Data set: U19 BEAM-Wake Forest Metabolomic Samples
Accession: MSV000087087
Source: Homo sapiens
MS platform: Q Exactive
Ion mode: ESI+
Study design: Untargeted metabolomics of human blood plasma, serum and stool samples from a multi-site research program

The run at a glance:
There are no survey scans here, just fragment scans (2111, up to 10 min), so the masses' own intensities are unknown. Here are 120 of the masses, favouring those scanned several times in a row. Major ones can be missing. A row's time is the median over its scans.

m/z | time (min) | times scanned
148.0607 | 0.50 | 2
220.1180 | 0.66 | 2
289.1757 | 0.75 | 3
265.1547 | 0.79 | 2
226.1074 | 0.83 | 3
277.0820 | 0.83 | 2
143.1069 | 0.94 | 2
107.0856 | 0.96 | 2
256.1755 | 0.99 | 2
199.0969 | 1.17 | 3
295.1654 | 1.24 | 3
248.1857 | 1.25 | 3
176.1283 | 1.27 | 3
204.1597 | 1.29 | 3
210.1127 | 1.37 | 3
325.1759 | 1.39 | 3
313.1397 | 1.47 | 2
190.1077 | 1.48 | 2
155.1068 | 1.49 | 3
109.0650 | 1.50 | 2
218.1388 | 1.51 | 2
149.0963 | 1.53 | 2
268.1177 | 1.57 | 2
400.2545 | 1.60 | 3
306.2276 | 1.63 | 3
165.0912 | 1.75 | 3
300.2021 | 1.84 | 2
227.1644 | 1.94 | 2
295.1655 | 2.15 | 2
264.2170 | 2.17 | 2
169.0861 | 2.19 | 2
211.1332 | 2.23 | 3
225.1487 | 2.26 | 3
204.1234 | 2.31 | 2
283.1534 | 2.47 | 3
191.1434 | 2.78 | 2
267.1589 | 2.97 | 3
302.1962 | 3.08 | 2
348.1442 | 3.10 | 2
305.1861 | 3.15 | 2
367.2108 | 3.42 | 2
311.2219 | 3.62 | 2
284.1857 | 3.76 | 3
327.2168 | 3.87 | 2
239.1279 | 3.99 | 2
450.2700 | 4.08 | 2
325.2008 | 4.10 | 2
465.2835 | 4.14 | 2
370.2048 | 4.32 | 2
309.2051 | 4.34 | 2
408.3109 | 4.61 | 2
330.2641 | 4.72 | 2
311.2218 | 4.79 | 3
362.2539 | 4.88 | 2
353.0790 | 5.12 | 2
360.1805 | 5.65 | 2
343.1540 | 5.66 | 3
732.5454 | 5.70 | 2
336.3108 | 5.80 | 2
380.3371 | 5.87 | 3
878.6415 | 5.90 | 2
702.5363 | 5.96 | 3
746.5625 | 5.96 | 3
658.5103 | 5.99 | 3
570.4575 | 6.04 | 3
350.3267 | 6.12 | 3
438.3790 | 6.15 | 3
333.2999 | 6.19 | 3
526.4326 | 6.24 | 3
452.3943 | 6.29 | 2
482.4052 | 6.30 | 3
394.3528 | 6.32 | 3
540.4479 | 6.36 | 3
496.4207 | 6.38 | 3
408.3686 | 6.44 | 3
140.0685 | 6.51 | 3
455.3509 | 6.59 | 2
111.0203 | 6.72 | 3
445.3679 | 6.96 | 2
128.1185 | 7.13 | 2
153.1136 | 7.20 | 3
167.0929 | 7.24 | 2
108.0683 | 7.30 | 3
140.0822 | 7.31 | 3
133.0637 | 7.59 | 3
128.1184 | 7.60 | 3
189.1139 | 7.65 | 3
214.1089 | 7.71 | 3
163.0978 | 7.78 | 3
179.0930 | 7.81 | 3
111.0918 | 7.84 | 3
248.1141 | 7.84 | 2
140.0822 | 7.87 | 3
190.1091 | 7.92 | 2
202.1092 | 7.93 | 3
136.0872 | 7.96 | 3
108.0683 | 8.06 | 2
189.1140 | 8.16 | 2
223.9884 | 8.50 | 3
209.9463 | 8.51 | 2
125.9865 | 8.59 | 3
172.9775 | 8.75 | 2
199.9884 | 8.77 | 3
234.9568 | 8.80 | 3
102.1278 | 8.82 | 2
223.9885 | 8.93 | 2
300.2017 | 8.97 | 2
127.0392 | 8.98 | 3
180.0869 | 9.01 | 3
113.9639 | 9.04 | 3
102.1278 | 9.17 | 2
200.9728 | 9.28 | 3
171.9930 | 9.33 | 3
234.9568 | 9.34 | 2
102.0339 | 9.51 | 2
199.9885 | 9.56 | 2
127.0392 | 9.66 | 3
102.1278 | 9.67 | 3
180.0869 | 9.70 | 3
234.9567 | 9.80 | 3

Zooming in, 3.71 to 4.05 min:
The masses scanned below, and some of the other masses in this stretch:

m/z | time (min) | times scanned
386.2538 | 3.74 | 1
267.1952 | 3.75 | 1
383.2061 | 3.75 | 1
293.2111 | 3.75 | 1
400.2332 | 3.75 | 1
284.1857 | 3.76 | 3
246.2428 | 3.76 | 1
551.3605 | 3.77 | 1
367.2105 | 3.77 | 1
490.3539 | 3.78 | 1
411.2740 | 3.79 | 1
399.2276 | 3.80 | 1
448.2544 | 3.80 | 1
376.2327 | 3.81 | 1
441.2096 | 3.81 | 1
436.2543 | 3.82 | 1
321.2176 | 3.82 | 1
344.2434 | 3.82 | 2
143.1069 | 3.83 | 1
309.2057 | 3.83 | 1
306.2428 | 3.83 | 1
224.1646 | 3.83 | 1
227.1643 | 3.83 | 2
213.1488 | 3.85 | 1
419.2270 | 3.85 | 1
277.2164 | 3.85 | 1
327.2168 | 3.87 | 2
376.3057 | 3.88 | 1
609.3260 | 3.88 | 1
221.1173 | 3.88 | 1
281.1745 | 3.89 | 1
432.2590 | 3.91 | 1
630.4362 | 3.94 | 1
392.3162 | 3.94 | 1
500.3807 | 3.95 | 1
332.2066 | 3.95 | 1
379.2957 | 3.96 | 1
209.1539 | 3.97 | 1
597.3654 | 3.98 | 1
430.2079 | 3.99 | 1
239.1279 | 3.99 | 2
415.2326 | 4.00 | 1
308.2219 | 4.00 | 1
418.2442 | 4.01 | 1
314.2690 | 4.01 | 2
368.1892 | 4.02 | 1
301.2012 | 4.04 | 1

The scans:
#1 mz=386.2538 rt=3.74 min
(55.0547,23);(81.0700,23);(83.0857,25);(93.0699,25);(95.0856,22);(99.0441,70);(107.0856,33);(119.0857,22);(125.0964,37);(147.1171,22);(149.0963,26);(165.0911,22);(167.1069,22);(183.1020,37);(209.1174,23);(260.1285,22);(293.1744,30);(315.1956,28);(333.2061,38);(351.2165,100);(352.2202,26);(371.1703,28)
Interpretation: C20H36NO6+; most likely C20H32O6 as [M+NH4]+. No structure assigned. (p = 0.91).
Peak formulas, by exact mass:
55.0547 C4H7+
81.0700 C6H9+
83.0857 C6H11+
93.0699 C7H9+
95.0856 C7H11+
99.0441 C5H7O2+
107.0856 C8H11+
119.0857 C9H11+
125.0964 C8H13O+
147.1171 C11H15+
149.0963 C10H13O+
165.0911 C10H13O2+
167.1069 C10H15O2+
183.1020 C10H15O3+
209.1174 C12H17O3+ (loss of C8H19NO3)
293.1744 C17H25O4+
315.1956 C20H27O3+
333.2061 C20H29O4+ (loss of 2 H2O + NH3)
351.2165 C20H31O5+ (loss of H2O + NH3)

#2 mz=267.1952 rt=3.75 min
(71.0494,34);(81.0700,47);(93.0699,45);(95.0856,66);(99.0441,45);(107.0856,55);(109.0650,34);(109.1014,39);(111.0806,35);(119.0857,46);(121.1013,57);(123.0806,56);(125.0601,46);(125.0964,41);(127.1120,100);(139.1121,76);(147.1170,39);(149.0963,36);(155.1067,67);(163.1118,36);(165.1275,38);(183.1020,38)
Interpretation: The ion is C16H27O3+. (p = 0.99).
Peak formulas, by exact mass:
71.0494 C4H7O+ (loss of C12H20O2)
81.0700 C6H9+ (loss of C10H18O3)
93.0699 C7H9+ (loss of C9H18O3)
95.0856 C7H11+ (loss of C9H16O3)
99.0441 C5H7O2+ (loss of C11H20O)
107.0856 C8H11+ (loss of C8H16O3)
109.0650 C7H9O+ (loss of C9H18O2)
109.1014 C8H13+ (loss of C8H14O3)
111.0806 C7H11O+ (loss of C9H16O2)
119.0857 C9H11+ (loss of C7H16O3)
121.1013 C9H13+ (loss of C7H14O3)
123.0806 C8H11O+ (loss of C8H16O2)
125.0601 C7H9O2+ (loss of C9H18O)
125.0964 C8H13O+ (loss of C8H14O2)
127.1120 C8H15O+ (loss of C8H12O2)
139.1121 C9H15O+ (loss of C7H12O2)
147.1170 C11H15+ (loss of C5H12O3)
149.0963 C10H13O+ (loss of C6H14O2)
155.1067 C9H15O2+ (loss of C7H12O)
163.1118 C11H15O+ (loss of C5H12O2)
165.1275 C11H17O+ (loss of C5H10O2)
183.1020 C10H15O3+ (loss of C6H12)

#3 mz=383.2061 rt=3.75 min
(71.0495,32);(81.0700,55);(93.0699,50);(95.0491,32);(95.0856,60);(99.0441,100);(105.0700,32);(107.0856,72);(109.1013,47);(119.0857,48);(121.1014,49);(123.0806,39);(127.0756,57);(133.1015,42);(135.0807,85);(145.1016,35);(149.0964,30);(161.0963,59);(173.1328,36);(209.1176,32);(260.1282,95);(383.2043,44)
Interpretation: C20H31O7+; most likely C20H30O7 as [M+H]+. No structure assigned. A better scan would help confirm this. (p = 0.82).
Peak formulas, by exact mass:
71.0495 C4H7O+
81.0700 C6H9+
93.0699 C7H9+
95.0491 C6H7O+
95.0856 C7H11+
99.0441 C5H7O2+
105.0700 C8H9+
107.0856 C8H11+
109.1013 C8H13+
119.0857 C9H11+
121.1014 C9H13+
123.0806 C8H11O+
127.0756 C7H11O2+
133.1015 C10H13+
135.0807 C9H11O+
145.1016 C11H13+
149.0964 C10H13O+
161.0963 C11H13O+
173.1328 C13H17+
209.1176 C12H17O3+ (loss of C8H14O4)
383.2043 precursor

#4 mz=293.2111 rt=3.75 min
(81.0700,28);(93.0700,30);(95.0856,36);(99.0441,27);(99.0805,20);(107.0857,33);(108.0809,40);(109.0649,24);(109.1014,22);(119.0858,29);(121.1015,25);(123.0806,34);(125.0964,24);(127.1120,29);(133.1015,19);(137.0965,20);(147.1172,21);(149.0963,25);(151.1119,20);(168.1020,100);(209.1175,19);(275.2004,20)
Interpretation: C18H29O3+; most likely C18H28O3 as [M+H]+. No structure assigned. (p = 0.91).
Peak formulas, by exact mass:
81.0700 C6H9+
93.0700 C7H9+
95.0856 C7H11+ (loss of C11H18O3)
99.0441 C5H7O2+ (loss of C13H22O)
99.0805 C6H11O+ (loss of C12H18O2)
107.0857 C8H11+ (loss of C10H18O3)
109.0649 C7H9O+ (loss of C11H20O2)
109.1014 C8H13+ (loss of C10H16O3)
119.0858 C9H11+ (loss of C9H18O3)
121.1015 C9H13+ (loss of C9H16O3)
123.0806 C8H11O+ (loss of C10H18O2)
125.0964 C8H13O+ (loss of C10H16O2)
127.1120 C8H15O+ (loss of C10H14O2)
133.1015 C10H13+ (loss of C8H16O3)
137.0965 C9H13O+ (loss of C9H16O2)
147.1172 C11H15+ (loss of C7H14O3)
149.0963 C10H13O+ (loss of C8H16O2)
151.1119 C10H15O+ (loss of C8H14O2)
209.1175 C12H17O3+ (loss of C6H12)
275.2004 C18H27O2+ (loss of H2O)

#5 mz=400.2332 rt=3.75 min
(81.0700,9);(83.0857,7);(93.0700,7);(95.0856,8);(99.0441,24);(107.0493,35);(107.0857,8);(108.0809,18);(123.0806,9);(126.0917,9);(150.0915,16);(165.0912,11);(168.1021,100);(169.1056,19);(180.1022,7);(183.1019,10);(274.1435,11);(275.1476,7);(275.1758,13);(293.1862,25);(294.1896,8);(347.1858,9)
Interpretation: Elutes with scan 3, and together they fit one molecule, C20H30O7, as [M+H]+ there and [M+NH4]+ here. The ion is then C20H34NO7+.
Peak formulas, by exact mass:
81.0700 C6H9+
83.0857 C6H11+
93.0700 C7H9+
95.0856 C7H11+
99.0441 C5H7O2+
107.0493 C7H7O+
107.0857 C8H11+
123.0806 C8H11O+
150.0915 C9H12NO+
165.0912 C10H13O2+
168.1021 C9H14NO2+
180.1022 C10H14NO2+
183.1019 C10H15O3+
347.1858 C20H27O5+ (loss of 2 H2O + NH3)

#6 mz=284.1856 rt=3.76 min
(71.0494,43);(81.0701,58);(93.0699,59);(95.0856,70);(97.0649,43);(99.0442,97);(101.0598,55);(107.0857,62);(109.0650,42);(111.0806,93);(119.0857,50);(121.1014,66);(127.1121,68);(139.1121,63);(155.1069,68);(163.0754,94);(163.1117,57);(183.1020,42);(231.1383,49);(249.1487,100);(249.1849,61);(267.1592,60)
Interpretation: The ion is C15H26NO4+. (p = 1.00).
Peak formulas, by exact mass:
71.0494 C4H7O+
81.0701 C6H9+
93.0699 C7H9+ (loss of C8H17NO4)
95.0856 C7H11+ (loss of C8H15NO4)
97.0649 C6H9O+ (loss of C9H17NO3)
99.0442 C5H7O2+ (loss of C10H19NO2)
101.0598 C5H9O2+ (loss of C10H17NO2)
107.0857 C8H11+ (loss of C7H15NO4)
109.0650 C7H9O+ (loss of C8H17NO3)
111.0806 C7H11O+ (loss of C8H15NO3)
119.0857 C9H11+ (loss of C6H15NO4)
121.1014 C9H13+ (loss of C6H13NO4)
127.1121 C8H15O+ (loss of C7H11NO3)
139.1121 C9H15O+ (loss of C6H11NO3)
155.1069 C9H15O2+ (loss of C6H11NO2)
163.1117 C11H15O+ (loss of C4H11NO3)
183.1020 C10H15O3+ (loss of C5H11NO)
231.1383 C15H19O2+ (loss of 2 H2O + NH3)
249.1487 C15H21O3+ (loss of H2O + NH3)
267.1592 C15H23O4+ (loss of NH3)

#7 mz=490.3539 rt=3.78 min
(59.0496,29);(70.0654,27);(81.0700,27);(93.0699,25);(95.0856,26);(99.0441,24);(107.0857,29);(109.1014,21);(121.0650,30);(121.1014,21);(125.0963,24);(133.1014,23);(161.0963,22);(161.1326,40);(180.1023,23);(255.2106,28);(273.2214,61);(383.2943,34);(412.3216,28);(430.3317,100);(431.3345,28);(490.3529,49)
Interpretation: C29H48NO5+; most likely C29H47NO5 as [M+H]+. No structure assigned. (p = 0.91). Likely class: Steroids and steroid derivatives.
Ranked candidates for C29H47NO5 [M+H]+:
CC(=O)OC1CC(CO)CNC12OC1CC3C4CCC5CC(O)CCC5(C)C4CCC3(C)C1C2C (in silico) (10%)
not listed (90%)
Peak formulas, by exact mass:
59.0496 C3H7O+
70.0654 C4H8N+
81.0700 C6H9+
93.0699 C7H9+
95.0856 C7H11+
99.0441 C5H7O2+
107.0857 C8H11+
109.1014 C8H13+
121.0650 C8H9O+
121.1014 C9H13+
125.0963 C8H13O+
133.1014 C10H13+
161.0963 C11H13O+
161.1326 C12H17+
180.1023 C10H14NO2+
255.2106 C19H27+
273.2214 C19H29O+
383.2943 C26H39O2+ (loss of C3H9NO3)
412.3216 C27H42NO2+ (loss of C2H6O3)
430.3317 C27H44NO3+ (loss of C2H4O2)
490.3529 precursor

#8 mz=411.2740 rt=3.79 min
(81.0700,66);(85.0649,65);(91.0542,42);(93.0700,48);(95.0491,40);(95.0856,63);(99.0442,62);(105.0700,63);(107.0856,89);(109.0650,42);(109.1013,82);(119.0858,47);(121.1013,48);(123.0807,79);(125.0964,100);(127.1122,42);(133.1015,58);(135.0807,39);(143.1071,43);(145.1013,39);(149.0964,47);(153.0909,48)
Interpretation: The ion is C23H39O6+. (p = 1.00).
Peak formulas, by exact mass:
81.0700 C6H9+
85.0649 C5H9O+
91.0542 C7H7+
93.0700 C7H9+
95.0491 C6H7O+
95.0856 C7H11+
99.0442 C5H7O2+
105.0700 C8H9+
107.0856 C8H11+
109.0650 C7H9O+
109.1013 C8H13+
119.0858 C9H11+
121.1013 C9H13+
123.0807 C8H11O+
125.0964 C8H13O+
127.1122 C8H15O+
133.1015 C10H13+
135.0807 C9H11O+
143.1071 C8H15O2+
145.1013 C11H13+
149.0964 C10H13O+
153.0909 C9H13O2+

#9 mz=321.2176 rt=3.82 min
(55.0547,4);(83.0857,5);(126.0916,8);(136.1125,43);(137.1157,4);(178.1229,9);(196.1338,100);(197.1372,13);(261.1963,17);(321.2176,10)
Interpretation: Tentative composition C18H29N2O3+. (p = 0.81).
Peak formulas, by exact mass:
55.0547 C4H7+
83.0857 C6H11+
126.0916 C7H12NO+ (loss of C11H17NO2)
136.1125 C9H14N+ (loss of C9H15NO3)
178.1229 C11H16NO+ (loss of C7H13NO2)
196.1338 C11H18NO2+ (loss of C7H11NO)
261.1963 C16H25N2O+ (loss of C2H4O2)
321.2176 precursor

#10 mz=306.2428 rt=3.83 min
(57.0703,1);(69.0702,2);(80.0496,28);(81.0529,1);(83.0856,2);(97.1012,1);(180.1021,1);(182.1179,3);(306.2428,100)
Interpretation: The ion is C19H32NO2+. (p = 1.00).
Peak formulas, by exact mass:
69.0702 C5H9+
80.0496 C5H6N+
83.0856 C6H11+
182.1179 C10H16NO2+ (loss of C9H16)
306.2428 precursor

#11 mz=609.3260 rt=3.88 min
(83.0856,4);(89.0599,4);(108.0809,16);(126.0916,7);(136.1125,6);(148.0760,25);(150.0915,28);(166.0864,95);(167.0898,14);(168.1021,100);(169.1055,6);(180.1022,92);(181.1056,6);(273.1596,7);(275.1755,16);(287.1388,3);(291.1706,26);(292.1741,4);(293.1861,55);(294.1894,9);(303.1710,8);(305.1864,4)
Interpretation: The ion is C33H45N4O7+. (p = 0.96). Likely class: Tetrapyrroles and derivatives.
Peak formulas, by exact mass:
108.0809 C7H10N+
126.0916 C7H12NO+
136.1125 C9H14N+
148.0760 C9H10NO+
150.0915 C9H12NO+
166.0864 C9H12NO2+
168.1021 C9H14NO2+
180.1022 C10H14NO2+
273.1596 C16H21N2O2+
275.1755 C16H23N2O2+
291.1706 C16H23N2O3+
293.1861 C16H25N2O3+
303.1710 C17H23N2O3+
305.1864 C17H25N2O3+

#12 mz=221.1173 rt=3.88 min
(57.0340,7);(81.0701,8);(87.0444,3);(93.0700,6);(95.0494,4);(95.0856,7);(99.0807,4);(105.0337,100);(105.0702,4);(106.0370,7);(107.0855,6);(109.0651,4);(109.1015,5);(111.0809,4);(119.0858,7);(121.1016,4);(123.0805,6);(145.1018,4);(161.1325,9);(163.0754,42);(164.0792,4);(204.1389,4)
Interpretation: The ion is C13H17O3+. (p = 1.00).
Peak formulas, by exact mass:
57.0340 C3H5O+ (loss of C10H12O2)
81.0701 C6H9+ (loss of C7H8O3)
93.0700 C7H9+ (loss of C6H8O3)
95.0494 C6H7O+ (loss of C7H10O2)
95.0856 C7H11+ (loss of C6H6O3)
105.0337 C7H5O+ (loss of C6H12O2)
105.0702 C8H9+ (loss of C5H8O3)
107.0855 C8H11+ (loss of C5H6O3)
109.1015 C8H13+ (loss of C5H4O3)
119.0858 C9H11+ (loss of C4H6O3)
121.1016 C9H13+ (loss of C4H4O3)
123.0805 C8H11O+ (loss of C5H6O2)
145.1018 C11H13+ (loss of C2H4O3)
163.0754 C10H11O2+ (loss of C3H6O)

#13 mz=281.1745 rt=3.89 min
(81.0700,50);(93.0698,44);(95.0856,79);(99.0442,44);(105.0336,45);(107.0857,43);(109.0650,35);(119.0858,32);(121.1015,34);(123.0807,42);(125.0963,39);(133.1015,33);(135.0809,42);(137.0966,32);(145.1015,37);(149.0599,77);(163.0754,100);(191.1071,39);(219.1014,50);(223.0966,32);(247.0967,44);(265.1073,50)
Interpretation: The ion is C16H25O4+. (p = 0.98).
Peak formulas, by exact mass:
81.0700 C6H9+
93.0698 C7H9+ (loss of C9H16O4)
95.0856 C7H11+ (loss of C9H14O4)
99.0442 C5H7O2+ (loss of C11H18O2)
105.0336 C7H5O+ (loss of C9H20O3)
107.0857 C8H11+ (loss of C8H14O4)
109.0650 C7H9O+ (loss of C9H16O3)
119.0858 C9H11+ (loss of C7H14O4)
121.1015 C9H13+ (loss of C7H12O4)
123.0807 C8H11O+ (loss of C8H14O3)
125.0963 C8H13O+ (loss of C8H12O3)
133.1015 C10H13+ (loss of C6H12O4)
135.0809 C9H11O+ (loss of C7H14O3)
137.0966 C9H13O+ (loss of C7H12O3)
145.1015 C11H13+ (loss of C5H12O4)
149.0599 C9H9O2+ (loss of C7H16O2)
163.0754 C10H11O2+ (loss of C6H14O2)
191.1071 C12H15O2+ (loss of C4H10O2)
219.1014 C13H15O3+
223.0966 C12H15O4+ (loss of C4H10)

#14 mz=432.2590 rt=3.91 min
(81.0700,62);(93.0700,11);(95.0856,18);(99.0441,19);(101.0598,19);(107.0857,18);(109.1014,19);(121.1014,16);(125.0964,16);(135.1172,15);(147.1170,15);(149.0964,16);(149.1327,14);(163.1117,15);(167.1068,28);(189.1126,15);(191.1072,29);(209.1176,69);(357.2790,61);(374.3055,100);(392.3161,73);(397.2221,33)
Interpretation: C21H38NO8+; most likely C21H34O8 as [M+NH4]+. No structure assigned. A better scan would help confirm this. (p = 0.93).
Peak formulas, by exact mass:
81.0700 C6H9+
93.0700 C7H9+
95.0856 C7H11+
99.0441 C5H7O2+
101.0598 C5H9O2+
107.0857 C8H11+
109.1014 C8H13+
121.1014 C9H13+
125.0964 C8H13O+
135.1172 C10H15+
147.1170 C11H15+
149.0964 C10H13O+
149.1327 C11H17+
163.1117 C11H15O+
167.1068 C10H15O2+
189.1126 C9H17O4+
191.1072 C12H15O2+
209.1176 C12H17O3+
397.2221 C21H33O7+ (loss of H2O + NH3)

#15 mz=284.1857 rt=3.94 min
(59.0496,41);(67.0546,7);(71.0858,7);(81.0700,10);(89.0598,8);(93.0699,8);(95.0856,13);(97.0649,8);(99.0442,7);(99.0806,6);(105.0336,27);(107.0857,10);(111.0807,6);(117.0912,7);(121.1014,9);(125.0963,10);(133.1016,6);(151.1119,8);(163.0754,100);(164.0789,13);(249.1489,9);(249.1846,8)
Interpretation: C15H26NO4+; most likely C15H22O4 as [M+NH4]+. No structure assigned. Much of the strong signal is not assigned to this ion.

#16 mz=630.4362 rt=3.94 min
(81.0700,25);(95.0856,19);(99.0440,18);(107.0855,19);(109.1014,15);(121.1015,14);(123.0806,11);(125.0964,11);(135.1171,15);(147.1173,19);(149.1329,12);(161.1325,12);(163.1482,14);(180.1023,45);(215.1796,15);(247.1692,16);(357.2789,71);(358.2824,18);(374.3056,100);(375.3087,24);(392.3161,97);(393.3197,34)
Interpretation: Low-mass fragments fit 163.1482 C12H19+, 161.1325 C12H17+, 149.1329 C11H17+, 147.1173 C11H15+, 135.1171 C10H15+, 125.0964 C8H13O+, 123.0806 C8H11O+, 121.1015 C9H13+, 109.1014 C8H13+, 107.0855 C8H11+, 99.0440 C5H7O2+, 95.0856 C7H11+, 81.0700 C6H9+.

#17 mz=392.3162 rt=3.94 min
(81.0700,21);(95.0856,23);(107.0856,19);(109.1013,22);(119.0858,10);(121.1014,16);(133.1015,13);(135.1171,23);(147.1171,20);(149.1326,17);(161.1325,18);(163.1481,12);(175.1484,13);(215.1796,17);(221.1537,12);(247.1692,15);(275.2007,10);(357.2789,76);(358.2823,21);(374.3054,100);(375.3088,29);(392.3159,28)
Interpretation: The ion is C24H42NO3+. (p = 1.00). Likely class: Steroids and steroid derivatives.
Peak formulas, by exact mass:
81.0700 C6H9+
95.0856 C7H11+
107.0856 C8H11+
109.1013 C8H13+
119.0858 C9H11+
121.1014 C9H13+
133.1015 C10H13+
135.1171 C10H15+
147.1171 C11H15+
149.1326 C11H17+
161.1325 C12H17+
163.1481 C12H19+
175.1484 C13H19+
215.1796 C16H23+ (loss of C8H19NO3)
221.1537 C14H21O2+ (loss of C10H21NO)
247.1692 C16H23O2+ (loss of C8H19NO)
275.2007 C18H27O2+ (loss of C6H15NO)
357.2789 C24H37O2+ (loss of H2O + NH3)
374.3054 C24H40NO2+ (loss of H2O)
392.3159 precursor

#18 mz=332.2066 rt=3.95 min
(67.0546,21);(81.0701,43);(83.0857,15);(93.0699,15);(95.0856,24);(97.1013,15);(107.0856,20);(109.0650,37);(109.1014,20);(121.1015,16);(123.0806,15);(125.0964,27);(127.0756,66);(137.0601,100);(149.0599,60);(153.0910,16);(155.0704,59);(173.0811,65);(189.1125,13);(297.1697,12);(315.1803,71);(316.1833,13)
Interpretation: The ion is C16H30NO6+. (p = 0.98).
Peak formulas, by exact mass:
67.0546 C5H7+
81.0701 C6H9+
83.0857 C6H11+
93.0699 C7H9+
95.0856 C7H11+
97.1013 C7H13+
107.0856 C8H11+
109.0650 C7H9O+
109.1014 C8H13+
121.1015 C9H13+
123.0806 C8H11O+
125.0964 C8H13O+
127.0756 C7H11O2+
137.0601 C8H9O2+
149.0599 C9H9O2+
153.0910 C9H13O2+ (loss of C7H17NO4)
155.0704 C8H11O3+ (loss of C8H19NO3)
173.0811 C8H13O4+ (loss of C8H17NO2)
189.1125 C9H17O4+ (loss of C7H13NO2)
297.1697 C16H25O5+ (loss of H2O + NH3)
315.1803 C16H27O6+ (loss of NH3)

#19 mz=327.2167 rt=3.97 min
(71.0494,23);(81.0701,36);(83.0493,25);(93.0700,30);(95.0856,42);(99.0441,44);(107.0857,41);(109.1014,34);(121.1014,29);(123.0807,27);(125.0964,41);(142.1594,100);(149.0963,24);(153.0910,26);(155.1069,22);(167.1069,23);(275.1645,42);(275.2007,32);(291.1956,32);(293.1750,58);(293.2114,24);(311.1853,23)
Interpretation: C18H31O5+; most likely C18H30O5 as [M+H]+. No structure assigned. (p = 0.83).
Peak formulas, by exact mass:
71.0494 C4H7O+
81.0701 C6H9+
83.0493 C5H7O+
93.0700 C7H9+
95.0856 C7H11+
99.0441 C5H7O2+
107.0857 C8H11+
109.1014 C8H13+
121.1014 C9H13+
123.0807 C8H11O+
125.0964 C8H13O+
149.0963 C10H13O+ (loss of C8H18O4)
153.0910 C9H13O2+ (loss of C9H18O3)
155.1069 C9H15O2+ (loss of C9H16O3)
167.1069 C10H15O2+ (loss of C8H16O3)
275.1645 C17H23O3+
291.1956 C18H27O3+ (loss of 2 H2O)
293.1750 C17H25O4+
311.1853 C17H27O5+ (loss of CH4)

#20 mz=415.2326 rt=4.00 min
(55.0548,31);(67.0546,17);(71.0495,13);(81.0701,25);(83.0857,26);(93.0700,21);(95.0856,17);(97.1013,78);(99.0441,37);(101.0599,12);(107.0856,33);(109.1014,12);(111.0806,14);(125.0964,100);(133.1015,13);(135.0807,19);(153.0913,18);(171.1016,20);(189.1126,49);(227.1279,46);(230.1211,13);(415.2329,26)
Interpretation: The ion is C21H35O8+. (p = 0.94).
Peak formulas, by exact mass:
55.0548 C4H7+
67.0546 C5H7+
71.0495 C4H7O+
81.0701 C6H9+
83.0857 C6H11+
93.0700 C7H9+
95.0856 C7H11+
97.1013 C7H13+
99.0441 C5H7O2+
101.0599 C5H9O2+
107.0856 C8H11+
109.1014 C8H13+
111.0806 C7H11O+
125.0964 C8H13O+
133.1015 C10H13+
135.0807 C9H11O+
153.0913 C9H13O2+
171.1016 C9H15O3+
189.1126 C9H17O4+
227.1279 C12H19O4+ (loss of C9H16O4)
415.2329 precursor

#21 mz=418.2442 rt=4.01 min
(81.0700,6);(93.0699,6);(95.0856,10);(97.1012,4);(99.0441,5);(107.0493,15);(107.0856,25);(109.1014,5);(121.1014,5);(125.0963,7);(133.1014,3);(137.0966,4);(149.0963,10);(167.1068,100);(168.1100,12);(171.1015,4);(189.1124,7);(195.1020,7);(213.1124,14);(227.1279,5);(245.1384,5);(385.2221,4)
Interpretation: C20H36NO8+; most likely C20H32O8 as [M+NH4]+. No structure assigned. (p = 0.74).
Peak formulas, by exact mass:
81.0700 C6H9+
93.0699 C7H9+
95.0856 C7H11+
97.1012 C7H13+
99.0441 C5H7O2+
107.0493 C7H7O+
107.0856 C8H11+
109.1014 C8H13+
121.1014 C9H13+
125.0963 C8H13O+
149.0963 C10H13O+
167.1068 C10H15O2+
189.1124 C9H17O4+
195.1020 C11H15O3+
213.1124 C11H17O4+
227.1279 C12H19O4+ (loss of C8H17NO4)
245.1384 C12H21O5+ (loss of C8H15NO3)

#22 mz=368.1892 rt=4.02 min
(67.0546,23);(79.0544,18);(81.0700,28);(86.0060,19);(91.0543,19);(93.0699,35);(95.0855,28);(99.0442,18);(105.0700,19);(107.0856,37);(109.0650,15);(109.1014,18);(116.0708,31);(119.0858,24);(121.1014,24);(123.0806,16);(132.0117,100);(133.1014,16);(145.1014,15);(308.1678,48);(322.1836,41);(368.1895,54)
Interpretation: C19H30NO4S+; most likely C19H29NO4S as [M+H]+. No structure assigned. (p = 0.87).
Peak formulas, by exact mass:
67.0546 C5H7+
79.0544 C6H7+
81.0700 C6H9+
86.0060 C3H4NS+
91.0543 C7H7+
93.0699 C7H9+
95.0855 C7H11+
99.0442 C5H7O2+
105.0700 C8H9+
107.0856 C8H11+
109.0650 C7H9O+
109.1014 C8H13+
116.0708 C5H10NO2+
119.0858 C9H11+
121.1014 C9H13+
123.0806 C8H11O+
132.0117 C4H6NO2S+
133.1014 C10H13+
145.1014 C11H13+
308.1678 C17H26NO2S+ (loss of C2H4O2)
322.1836 C18H28NO2S+ (loss of CH2O2)
368.1895 precursor

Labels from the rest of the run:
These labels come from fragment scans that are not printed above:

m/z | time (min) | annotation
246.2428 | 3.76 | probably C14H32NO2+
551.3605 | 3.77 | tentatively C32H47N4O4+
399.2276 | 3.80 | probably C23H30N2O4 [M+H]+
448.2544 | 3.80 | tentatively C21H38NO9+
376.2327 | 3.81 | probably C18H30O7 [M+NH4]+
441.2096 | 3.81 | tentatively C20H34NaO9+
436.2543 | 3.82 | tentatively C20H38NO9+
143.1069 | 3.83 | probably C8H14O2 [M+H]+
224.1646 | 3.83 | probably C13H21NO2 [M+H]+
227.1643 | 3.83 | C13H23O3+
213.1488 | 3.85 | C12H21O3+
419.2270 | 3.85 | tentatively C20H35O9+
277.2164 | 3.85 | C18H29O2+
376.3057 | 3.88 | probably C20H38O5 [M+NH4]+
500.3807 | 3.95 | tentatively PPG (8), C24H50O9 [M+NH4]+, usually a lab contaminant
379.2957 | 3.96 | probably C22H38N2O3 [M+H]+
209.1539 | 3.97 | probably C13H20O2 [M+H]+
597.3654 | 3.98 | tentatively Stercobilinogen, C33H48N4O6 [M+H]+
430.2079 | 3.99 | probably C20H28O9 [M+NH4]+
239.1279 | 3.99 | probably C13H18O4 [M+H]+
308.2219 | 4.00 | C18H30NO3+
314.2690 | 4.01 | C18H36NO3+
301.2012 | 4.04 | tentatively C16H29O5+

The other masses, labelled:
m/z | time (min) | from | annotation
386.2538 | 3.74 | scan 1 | probably C20H32O6 [M+NH4]+
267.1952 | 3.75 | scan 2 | C16H27O3+
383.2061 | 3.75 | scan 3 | probably C20H30O7 [M+H]+
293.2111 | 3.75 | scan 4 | probably C18H28O3 [M+H]+
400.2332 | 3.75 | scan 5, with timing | probably [M+NH4]+ of the molecule that gives 383.2061 (C20H30O7)
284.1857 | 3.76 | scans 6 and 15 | probably C15H22O4 [M+NH4]+ (the spectrum may be mixed)
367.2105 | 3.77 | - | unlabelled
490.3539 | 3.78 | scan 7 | probably C29H47NO5 [M+H]+
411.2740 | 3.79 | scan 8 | C23H39O6+
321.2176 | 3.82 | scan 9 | tentatively C18H29N2O3+
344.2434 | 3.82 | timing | probably [M+NH4]+ of the molecule that gives 327.2168 (C18H30O5)
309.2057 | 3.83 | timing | probably [M+H-H2O]+ of the molecule that gives 327.2168 (C18H30O5)
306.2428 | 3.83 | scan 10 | C19H32NO2+
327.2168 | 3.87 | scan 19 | probably C18H30O5 [M+H]+
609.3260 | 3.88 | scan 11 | C33H45N4O7+
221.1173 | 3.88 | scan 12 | C13H17O3+
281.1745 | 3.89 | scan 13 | C16H25O4+
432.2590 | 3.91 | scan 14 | probably C21H34O8 [M+NH4]+
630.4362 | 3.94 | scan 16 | unlabelled
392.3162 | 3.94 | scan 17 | C24H42NO3+
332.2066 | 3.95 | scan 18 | C16H30NO6+
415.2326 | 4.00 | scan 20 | C21H35O8+
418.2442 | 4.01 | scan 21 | probably C20H32O8 [M+NH4]+
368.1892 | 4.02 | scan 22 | probably C19H29NO4S [M+H]+

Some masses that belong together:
- At 3.75 min, 2 masses probably come from one molecule, C20H30O7: 383.2061 [M+H]+ and 400.2332 [M+NH4]+.
- At 3.87 min, 3 masses probably come from one molecule, C18H30O5: 327.2168 [M+H]+, 344.2434 [M+NH4]+ and 309.2057 [M+H-H2O]+.